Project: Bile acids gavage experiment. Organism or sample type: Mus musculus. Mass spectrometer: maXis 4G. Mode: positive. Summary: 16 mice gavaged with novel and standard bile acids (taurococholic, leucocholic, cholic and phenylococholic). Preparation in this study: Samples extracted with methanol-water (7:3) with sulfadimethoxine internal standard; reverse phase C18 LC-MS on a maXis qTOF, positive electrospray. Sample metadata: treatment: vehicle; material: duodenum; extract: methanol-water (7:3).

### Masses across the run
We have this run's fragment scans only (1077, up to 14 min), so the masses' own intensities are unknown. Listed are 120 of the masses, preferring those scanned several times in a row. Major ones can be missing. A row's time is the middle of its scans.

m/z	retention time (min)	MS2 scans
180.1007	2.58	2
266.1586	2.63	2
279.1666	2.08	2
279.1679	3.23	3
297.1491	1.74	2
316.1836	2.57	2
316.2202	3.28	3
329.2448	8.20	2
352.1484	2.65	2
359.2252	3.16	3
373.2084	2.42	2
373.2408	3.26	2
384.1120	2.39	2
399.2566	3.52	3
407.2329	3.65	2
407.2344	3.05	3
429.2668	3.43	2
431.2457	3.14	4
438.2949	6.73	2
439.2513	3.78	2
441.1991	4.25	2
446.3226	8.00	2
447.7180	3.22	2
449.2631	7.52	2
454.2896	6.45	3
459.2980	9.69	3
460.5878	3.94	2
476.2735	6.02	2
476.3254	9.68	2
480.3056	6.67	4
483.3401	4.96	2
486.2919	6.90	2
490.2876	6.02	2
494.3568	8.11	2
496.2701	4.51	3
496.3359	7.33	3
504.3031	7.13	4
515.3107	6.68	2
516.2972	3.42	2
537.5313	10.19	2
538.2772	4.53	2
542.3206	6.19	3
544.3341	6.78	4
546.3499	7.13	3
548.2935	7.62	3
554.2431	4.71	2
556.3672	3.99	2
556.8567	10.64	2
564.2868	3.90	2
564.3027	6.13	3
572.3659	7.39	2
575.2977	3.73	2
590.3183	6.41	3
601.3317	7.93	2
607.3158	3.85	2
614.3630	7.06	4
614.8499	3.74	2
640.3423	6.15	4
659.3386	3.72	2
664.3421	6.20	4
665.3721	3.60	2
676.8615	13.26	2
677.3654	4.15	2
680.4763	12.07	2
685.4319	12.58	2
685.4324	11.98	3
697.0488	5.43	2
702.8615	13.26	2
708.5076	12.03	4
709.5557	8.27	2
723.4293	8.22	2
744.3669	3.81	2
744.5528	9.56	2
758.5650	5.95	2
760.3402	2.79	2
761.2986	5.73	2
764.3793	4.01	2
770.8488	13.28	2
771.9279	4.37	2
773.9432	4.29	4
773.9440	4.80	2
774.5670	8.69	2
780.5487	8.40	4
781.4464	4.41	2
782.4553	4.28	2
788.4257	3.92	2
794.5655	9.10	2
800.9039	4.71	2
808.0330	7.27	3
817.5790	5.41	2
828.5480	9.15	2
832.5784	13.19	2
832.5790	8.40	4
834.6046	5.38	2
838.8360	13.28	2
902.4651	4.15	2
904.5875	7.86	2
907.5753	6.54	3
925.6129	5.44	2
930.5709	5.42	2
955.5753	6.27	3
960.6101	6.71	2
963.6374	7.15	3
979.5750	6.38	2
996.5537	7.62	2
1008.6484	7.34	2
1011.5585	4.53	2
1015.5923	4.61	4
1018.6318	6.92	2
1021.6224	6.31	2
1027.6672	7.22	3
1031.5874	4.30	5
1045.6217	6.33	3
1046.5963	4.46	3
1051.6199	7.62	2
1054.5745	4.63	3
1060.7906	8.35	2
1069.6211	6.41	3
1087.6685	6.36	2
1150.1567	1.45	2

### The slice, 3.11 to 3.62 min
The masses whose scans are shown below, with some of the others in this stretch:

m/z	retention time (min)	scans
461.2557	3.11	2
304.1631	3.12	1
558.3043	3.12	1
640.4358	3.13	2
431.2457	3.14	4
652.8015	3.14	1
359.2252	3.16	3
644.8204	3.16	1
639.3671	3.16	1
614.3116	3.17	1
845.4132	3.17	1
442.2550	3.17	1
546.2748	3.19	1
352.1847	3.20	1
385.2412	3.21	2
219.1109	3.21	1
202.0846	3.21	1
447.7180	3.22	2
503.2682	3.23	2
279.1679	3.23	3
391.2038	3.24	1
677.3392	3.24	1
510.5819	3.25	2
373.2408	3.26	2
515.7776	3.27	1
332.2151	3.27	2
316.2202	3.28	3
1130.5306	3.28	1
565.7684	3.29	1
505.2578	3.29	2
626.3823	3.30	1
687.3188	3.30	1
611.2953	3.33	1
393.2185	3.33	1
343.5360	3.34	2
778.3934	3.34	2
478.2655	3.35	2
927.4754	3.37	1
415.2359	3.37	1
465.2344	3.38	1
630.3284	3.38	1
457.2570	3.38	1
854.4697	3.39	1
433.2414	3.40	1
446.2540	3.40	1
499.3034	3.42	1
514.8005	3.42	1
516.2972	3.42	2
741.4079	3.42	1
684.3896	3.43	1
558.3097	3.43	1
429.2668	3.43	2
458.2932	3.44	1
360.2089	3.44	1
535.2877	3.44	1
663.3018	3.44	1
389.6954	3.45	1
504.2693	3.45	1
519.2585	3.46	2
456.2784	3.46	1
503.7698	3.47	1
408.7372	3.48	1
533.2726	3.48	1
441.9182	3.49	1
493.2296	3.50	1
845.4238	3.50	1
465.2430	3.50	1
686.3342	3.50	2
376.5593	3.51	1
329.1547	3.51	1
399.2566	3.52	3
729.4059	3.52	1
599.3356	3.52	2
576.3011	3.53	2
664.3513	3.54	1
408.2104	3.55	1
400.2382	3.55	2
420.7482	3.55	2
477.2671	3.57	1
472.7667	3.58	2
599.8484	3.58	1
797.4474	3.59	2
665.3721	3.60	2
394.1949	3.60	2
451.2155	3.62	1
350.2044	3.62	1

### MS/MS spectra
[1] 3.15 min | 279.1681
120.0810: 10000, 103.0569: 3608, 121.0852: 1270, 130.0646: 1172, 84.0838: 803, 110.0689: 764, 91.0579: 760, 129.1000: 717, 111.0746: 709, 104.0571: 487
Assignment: Likely formula C15H22N2O3 ([M+H]+, ion C15H23N2O3+). Confidence 0.90. Class: Carboxylic acids and derivatives.
Fragment ions: 130.0646 C9H8N+ loss of C6H15NO3; 120.0810 C8H10N+ loss of C7H13NO3

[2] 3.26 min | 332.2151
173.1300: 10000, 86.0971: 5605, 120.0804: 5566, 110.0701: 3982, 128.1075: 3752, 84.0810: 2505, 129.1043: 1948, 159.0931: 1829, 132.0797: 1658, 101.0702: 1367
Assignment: Fragments with one fitting formula: 128.1075 C7H14NO+, 120.0804 C8H10N+, 86.0971 C5H12N+, 84.0810 C5H10N+. No confident formula. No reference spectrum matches.

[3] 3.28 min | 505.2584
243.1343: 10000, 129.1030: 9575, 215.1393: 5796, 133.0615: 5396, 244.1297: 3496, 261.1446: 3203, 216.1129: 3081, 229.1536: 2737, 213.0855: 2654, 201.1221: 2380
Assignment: Fragments with one fitting formula: 129.1030 C6H13N2O+. No confident formula. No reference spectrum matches.

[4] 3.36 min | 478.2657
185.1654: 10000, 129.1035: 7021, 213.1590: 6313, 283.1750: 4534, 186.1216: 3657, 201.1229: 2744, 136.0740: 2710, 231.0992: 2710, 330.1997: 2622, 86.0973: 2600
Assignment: Fragments with one fitting formula: 86.0973 C5H12N+. No confident formula. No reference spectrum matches.

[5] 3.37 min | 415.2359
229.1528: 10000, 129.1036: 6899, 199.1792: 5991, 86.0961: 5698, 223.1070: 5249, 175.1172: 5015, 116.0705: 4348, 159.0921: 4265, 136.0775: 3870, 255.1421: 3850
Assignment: Fragments with one fitting formula: 159.0921 C10H11N2+, 116.0705 C5H10NO2+, 86.0961 C5H12N+. No confident formula. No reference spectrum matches.

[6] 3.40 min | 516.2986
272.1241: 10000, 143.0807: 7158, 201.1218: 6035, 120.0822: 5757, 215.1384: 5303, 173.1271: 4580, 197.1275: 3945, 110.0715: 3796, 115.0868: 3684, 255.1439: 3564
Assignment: Fragments with one fitting formula: 115.0868 C5H11N2O+, 110.0715 C5H8N3+. No confident formula. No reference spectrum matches.

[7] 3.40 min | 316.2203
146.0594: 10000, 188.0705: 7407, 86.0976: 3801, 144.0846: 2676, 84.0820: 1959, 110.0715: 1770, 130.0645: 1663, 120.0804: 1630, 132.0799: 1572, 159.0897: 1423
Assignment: Ion formula probably C15H30N3O4+. This scan alone may not settle the call.

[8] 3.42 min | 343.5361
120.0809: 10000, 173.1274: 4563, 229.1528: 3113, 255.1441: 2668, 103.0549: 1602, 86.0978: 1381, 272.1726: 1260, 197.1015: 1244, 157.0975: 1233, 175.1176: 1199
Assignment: Fragments with one fitting formula: 120.0809 C8H10N+, 103.0549 C8H7+. No confident formula. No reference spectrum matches.

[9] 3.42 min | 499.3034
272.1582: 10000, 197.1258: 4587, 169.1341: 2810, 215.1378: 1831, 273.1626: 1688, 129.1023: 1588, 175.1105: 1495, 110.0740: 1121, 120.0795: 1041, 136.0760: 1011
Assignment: Fragments with one fitting formula: 169.1341 C9H17N2O+, 136.0760 C8H10NO+, 129.1023 C6H13N2O+. No confident formula. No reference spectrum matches.

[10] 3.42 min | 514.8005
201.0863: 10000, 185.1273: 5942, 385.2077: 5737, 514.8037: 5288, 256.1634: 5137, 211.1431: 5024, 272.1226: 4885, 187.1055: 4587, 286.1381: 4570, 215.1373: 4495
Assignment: No confident formula. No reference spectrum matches.

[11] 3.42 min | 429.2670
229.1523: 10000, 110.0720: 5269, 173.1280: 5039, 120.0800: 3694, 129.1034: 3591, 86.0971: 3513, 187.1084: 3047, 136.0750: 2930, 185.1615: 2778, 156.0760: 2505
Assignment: Fragments with one fitting formula: 86.0971 C5H12N+. No confident formula. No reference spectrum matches.

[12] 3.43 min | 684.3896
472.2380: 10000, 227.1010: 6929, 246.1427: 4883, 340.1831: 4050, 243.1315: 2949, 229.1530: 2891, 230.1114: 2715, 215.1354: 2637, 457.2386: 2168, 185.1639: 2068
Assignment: Likely formula C31H53N7O10 ([M+H]+, ion C31H54N7O10+). Confidence 0.87. Class: Carboxylic acids and derivatives. This scan alone may not settle the call.
Fragment ions: 472.2380 C15H34N7O10+; 243.1315 C6H19N4O6+

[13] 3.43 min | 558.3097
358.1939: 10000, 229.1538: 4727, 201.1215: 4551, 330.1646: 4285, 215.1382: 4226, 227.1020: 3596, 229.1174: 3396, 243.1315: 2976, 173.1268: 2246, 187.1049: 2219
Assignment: Ion formula probably C25H44N5O9+. Confidence 0.54.
Fragment ions: 358.1939 C11H28N5O8+; 243.1315 C6H19N4O6+; 229.1174 C8H15N5O3+•; 227.1020 C8H13N5O3+•

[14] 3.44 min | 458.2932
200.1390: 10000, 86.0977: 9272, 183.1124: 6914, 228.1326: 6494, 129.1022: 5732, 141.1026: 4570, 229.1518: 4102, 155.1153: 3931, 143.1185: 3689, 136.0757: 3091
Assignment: Fragments with one fitting formula: 143.1185 C7H15N2O+, 141.1026 C7H13N2O+. No confident formula. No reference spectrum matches.

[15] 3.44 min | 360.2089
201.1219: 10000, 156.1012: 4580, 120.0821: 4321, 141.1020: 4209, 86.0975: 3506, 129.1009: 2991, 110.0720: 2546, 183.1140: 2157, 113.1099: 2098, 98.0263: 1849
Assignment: Ion formula probably C16H30N3O6+. This scan alone may not settle the call.

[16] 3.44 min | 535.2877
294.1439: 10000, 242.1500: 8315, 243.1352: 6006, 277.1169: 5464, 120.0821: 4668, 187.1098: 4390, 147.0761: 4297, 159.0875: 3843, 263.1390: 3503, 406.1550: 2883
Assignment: Fragments with one fitting formula: 147.0761 C5H11N2O3+. No confident formula. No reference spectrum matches.

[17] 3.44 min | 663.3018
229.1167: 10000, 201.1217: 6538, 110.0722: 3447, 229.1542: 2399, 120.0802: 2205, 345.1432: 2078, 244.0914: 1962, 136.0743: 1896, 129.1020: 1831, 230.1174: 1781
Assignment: No confident formula. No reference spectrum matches.

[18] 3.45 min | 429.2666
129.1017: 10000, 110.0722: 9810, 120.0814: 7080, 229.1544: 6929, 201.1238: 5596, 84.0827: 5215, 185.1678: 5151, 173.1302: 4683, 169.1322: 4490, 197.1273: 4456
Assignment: Fragments with one fitting formula: 120.0814 C8H10N+. No confident formula. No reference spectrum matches.

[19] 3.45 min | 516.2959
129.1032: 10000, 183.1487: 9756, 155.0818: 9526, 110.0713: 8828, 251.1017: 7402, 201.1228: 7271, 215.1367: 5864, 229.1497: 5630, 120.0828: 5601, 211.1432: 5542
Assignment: Fragments with one fitting formula: 155.0818 C7H11N2O2+, 129.1032 C6H13N2O+, 110.0713 C5H8N3+. No confident formula. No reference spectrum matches.

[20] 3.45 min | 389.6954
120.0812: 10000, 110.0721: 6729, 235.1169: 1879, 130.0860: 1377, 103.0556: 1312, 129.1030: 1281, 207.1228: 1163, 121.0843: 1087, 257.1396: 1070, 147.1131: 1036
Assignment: Fragments with one fitting formula: 147.1131 C6H15N2O2+, 129.1030 C6H13N2O+, 120.0812 C8H10N+. No confident formula. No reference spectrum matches.

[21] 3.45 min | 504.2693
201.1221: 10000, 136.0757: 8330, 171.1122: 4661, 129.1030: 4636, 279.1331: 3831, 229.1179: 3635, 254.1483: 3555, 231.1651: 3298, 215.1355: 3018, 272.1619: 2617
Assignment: Fragments with one fitting formula: 129.1030 C6H13N2O+. No confident formula. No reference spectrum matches.

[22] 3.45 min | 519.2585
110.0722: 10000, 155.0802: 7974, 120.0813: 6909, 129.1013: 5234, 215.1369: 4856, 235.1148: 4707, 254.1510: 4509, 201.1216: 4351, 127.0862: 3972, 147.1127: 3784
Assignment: Fragments with one fitting formula: 147.1127 C6H15N2O2+, 120.0813 C8H10N+. No confident formula. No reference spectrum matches.

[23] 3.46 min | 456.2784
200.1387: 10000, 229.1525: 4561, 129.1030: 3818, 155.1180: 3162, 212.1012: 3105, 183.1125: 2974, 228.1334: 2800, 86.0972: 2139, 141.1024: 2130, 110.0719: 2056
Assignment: Likely formula C21H37N5O6 ([M+H]+, ion C21H38N5O6+). Confidence 0.86.
Fragment ions: 183.1125 C9H15N2O2+; 155.1180 C8H15N2O+; 141.1024 C7H13N2O+; 129.1030 C6H13N2O+; 110.0719 C5H8N3+; 86.0972 C5H12N+

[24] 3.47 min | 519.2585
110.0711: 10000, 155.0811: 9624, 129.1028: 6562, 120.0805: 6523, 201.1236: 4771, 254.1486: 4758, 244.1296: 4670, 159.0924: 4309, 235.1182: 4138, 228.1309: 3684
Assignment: Fragments with one fitting formula: 159.0924 C10H11N2+, 129.1028 C6H13N2O+, 120.0805 C8H10N+, 110.0711 C5H8N3+. No confident formula. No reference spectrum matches.

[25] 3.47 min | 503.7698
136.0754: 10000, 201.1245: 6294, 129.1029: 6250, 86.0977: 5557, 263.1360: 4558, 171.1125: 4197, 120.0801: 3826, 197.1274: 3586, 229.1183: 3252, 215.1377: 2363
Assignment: Fragments with one fitting formula: 129.1029 C6H13N2O+. No confident formula. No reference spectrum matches.

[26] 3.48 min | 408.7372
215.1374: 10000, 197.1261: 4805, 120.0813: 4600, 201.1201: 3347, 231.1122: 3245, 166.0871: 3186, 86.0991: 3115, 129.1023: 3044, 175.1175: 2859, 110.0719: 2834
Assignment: Fragments with one fitting formula: 166.0871 C9H12NO2+, 129.1023 C6H13N2O+, 120.0813 C8H10N+. No confident formula. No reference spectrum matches.

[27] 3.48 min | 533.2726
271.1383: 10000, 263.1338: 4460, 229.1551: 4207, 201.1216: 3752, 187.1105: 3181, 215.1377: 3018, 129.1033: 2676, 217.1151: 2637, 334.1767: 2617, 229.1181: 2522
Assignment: No confident formula. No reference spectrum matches.

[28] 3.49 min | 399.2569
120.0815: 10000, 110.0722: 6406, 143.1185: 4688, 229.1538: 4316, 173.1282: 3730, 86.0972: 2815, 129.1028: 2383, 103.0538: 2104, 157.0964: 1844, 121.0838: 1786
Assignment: Likely formula C19H34N4O5 ([M+H]+, ion C19H35N4O5+). This scan alone may not settle the call. Confidence 0.72.
Ranked candidates for C19H34N4O5 [M+H]+: CCC(C)C(NC(=O)C1CCCN1C(=O)C(NC(=O)C(C)N)C(C)C)C(=O)O, p=0.12; something else, p=0.88
Fragment ions: 173.1282 C8H17N2O2+; 143.1185 C7H15N2O+; 129.1028 C6H13N2O+; 120.0815 C8H10N+; 110.0722 C5H8N3+; 103.0538 C8H7+; 86.0972 C5H12N+

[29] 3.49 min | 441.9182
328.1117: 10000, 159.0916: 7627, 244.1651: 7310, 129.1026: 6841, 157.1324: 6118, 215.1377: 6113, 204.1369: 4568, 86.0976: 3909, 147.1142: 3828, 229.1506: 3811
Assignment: Fragments with one fitting formula: 159.0916 C10H11N2+, 129.1026 C6H13N2O+. No confident formula. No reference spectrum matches.

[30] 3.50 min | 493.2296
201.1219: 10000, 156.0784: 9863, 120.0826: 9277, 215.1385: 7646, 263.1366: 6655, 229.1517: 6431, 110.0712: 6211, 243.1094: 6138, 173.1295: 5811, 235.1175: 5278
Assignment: Fragments with one fitting formula: 110.0712 C5H8N3+. No confident formula. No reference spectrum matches.

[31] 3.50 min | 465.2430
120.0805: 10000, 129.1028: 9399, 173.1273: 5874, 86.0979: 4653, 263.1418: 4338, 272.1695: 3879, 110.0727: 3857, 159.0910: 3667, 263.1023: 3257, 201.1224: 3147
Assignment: Fragments with one fitting formula: 129.1028 C6H13N2O+, 120.0805 C8H10N+. No confident formula. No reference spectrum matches.

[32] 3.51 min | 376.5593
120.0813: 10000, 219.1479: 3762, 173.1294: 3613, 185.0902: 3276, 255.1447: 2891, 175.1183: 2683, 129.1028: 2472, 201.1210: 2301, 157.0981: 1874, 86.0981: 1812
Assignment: Fragments with one fitting formula: 129.1028 C6H13N2O+, 120.0813 C8H10N+. No confident formula. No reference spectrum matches.

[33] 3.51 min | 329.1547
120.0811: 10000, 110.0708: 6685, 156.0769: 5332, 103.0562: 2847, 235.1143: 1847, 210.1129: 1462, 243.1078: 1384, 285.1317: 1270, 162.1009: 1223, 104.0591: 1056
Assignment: Fragments with one fitting formula: 156.0769 C6H10N3O2+, 120.0811 C8H10N+. No confident formula. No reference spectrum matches.

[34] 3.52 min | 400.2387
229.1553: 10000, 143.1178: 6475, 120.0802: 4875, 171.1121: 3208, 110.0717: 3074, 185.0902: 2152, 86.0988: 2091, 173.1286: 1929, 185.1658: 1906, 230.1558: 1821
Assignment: Fragments with one fitting formula: 110.0717 C5H8N3+. No confident formula. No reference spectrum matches.

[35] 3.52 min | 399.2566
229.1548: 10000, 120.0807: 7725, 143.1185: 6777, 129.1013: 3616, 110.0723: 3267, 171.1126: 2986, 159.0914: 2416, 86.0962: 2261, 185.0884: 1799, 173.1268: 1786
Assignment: Likely formula C19H34N4O5 ([M+H]+, ion C19H35N4O5+). This scan alone may not settle the call. Confidence 0.70.
Ranked candidates for C19H34N4O5 [M+H]+: CCC(C)C(NC(=O)C1CCCN1C(=O)C(NC(=O)C(C)N)C(C)C)C(=O)O, p=0.12; something else, p=0.88
Fragment ions: 229.1548 C11H21N2O3+ loss of C8H14N2O2; 171.1126 C8H15N2O2+; 159.0914 C10H11N2+; 143.1185 C7H15N2O+; 120.0807 C8H10N+; 110.0723 C5H8N3+; 86.0962 C5H12N+

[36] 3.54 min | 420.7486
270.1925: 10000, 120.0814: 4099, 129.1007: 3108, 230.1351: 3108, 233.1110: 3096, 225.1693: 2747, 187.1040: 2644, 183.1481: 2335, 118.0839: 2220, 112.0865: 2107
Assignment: Fragments with one fitting formula: 120.0814 C8H10N+, 112.0865 C5H10N3+. No confident formula. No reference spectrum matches.

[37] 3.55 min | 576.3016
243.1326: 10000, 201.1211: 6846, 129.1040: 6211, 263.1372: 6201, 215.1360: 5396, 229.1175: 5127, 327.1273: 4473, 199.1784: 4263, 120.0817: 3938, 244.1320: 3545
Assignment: Likely formula C25H45N5O8S ([M+H]+, ion C25H46N5O8S+). This scan alone may not settle the call. Confidence 0.90.
Fragment ions: 327.1273 C16H23O5S+; 243.1326 C9H17N5O3+•; 229.1175 C8H15N5O3+•; 120.0817 C8H10N+

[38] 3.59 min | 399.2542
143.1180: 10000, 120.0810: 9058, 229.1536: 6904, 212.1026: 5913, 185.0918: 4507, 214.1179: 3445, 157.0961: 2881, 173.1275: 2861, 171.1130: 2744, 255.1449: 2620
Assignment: Fragments with one fitting formula: 120.0810 C8H10N+. No confident formula. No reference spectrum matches.

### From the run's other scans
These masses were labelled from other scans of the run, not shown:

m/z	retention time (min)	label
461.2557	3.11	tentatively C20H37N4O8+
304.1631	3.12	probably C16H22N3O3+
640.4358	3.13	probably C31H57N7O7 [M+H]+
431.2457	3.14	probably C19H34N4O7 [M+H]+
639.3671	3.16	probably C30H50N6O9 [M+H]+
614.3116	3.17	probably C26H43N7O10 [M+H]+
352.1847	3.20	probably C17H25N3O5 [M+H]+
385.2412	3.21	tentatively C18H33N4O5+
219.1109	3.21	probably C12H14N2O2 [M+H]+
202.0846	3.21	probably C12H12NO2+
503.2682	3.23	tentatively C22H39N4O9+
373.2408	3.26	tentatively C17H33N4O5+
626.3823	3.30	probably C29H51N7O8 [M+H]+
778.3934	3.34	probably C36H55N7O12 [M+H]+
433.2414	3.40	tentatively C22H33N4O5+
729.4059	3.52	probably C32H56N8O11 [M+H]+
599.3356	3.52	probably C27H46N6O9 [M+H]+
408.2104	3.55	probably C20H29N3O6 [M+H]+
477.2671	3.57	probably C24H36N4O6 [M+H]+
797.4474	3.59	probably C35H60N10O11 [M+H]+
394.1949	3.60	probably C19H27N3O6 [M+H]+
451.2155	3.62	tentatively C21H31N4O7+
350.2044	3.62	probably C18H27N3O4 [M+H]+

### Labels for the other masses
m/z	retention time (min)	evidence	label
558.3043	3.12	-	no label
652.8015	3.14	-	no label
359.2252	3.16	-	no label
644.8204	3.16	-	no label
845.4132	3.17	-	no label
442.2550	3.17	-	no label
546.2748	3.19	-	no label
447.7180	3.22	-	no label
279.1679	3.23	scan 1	probably C15H22N2O3 [M+H]+
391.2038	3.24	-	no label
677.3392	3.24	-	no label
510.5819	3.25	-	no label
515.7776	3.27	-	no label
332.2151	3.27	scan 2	no label
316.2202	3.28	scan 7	tentatively C15H30N3O4+
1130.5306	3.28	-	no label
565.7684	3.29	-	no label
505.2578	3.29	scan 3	no label
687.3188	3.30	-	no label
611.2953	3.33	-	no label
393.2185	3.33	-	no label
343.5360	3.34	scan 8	no label
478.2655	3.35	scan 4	no label
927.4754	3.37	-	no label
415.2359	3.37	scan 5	no label
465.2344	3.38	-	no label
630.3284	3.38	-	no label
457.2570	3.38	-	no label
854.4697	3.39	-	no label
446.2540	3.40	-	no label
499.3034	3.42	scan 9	no label
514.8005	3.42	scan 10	no label
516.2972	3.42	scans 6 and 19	no label
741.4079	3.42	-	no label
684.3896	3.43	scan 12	probably C31H53N7O10 [M+H]+
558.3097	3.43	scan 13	tentatively C25H44N5O9+
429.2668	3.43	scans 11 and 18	no label
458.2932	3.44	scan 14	no label
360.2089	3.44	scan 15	tentatively C16H30N3O6+
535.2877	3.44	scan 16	no label
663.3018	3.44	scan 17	no label
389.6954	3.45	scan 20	no label
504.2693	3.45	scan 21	no label
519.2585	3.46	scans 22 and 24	no label
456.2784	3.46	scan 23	probably C21H37N5O6 [M+H]+
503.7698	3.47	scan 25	no label
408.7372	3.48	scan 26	no label
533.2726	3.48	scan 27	no label
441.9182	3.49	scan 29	no label
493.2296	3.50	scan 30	no label
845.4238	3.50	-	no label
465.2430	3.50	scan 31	no label
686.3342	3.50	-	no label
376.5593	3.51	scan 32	no label
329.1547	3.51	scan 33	no label
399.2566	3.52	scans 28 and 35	probably C19H34N4O5 [M+H]+
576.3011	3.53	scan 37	probably C25H45N5O8S [M+H]+
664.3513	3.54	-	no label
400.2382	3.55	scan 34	no label
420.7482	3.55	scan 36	no label
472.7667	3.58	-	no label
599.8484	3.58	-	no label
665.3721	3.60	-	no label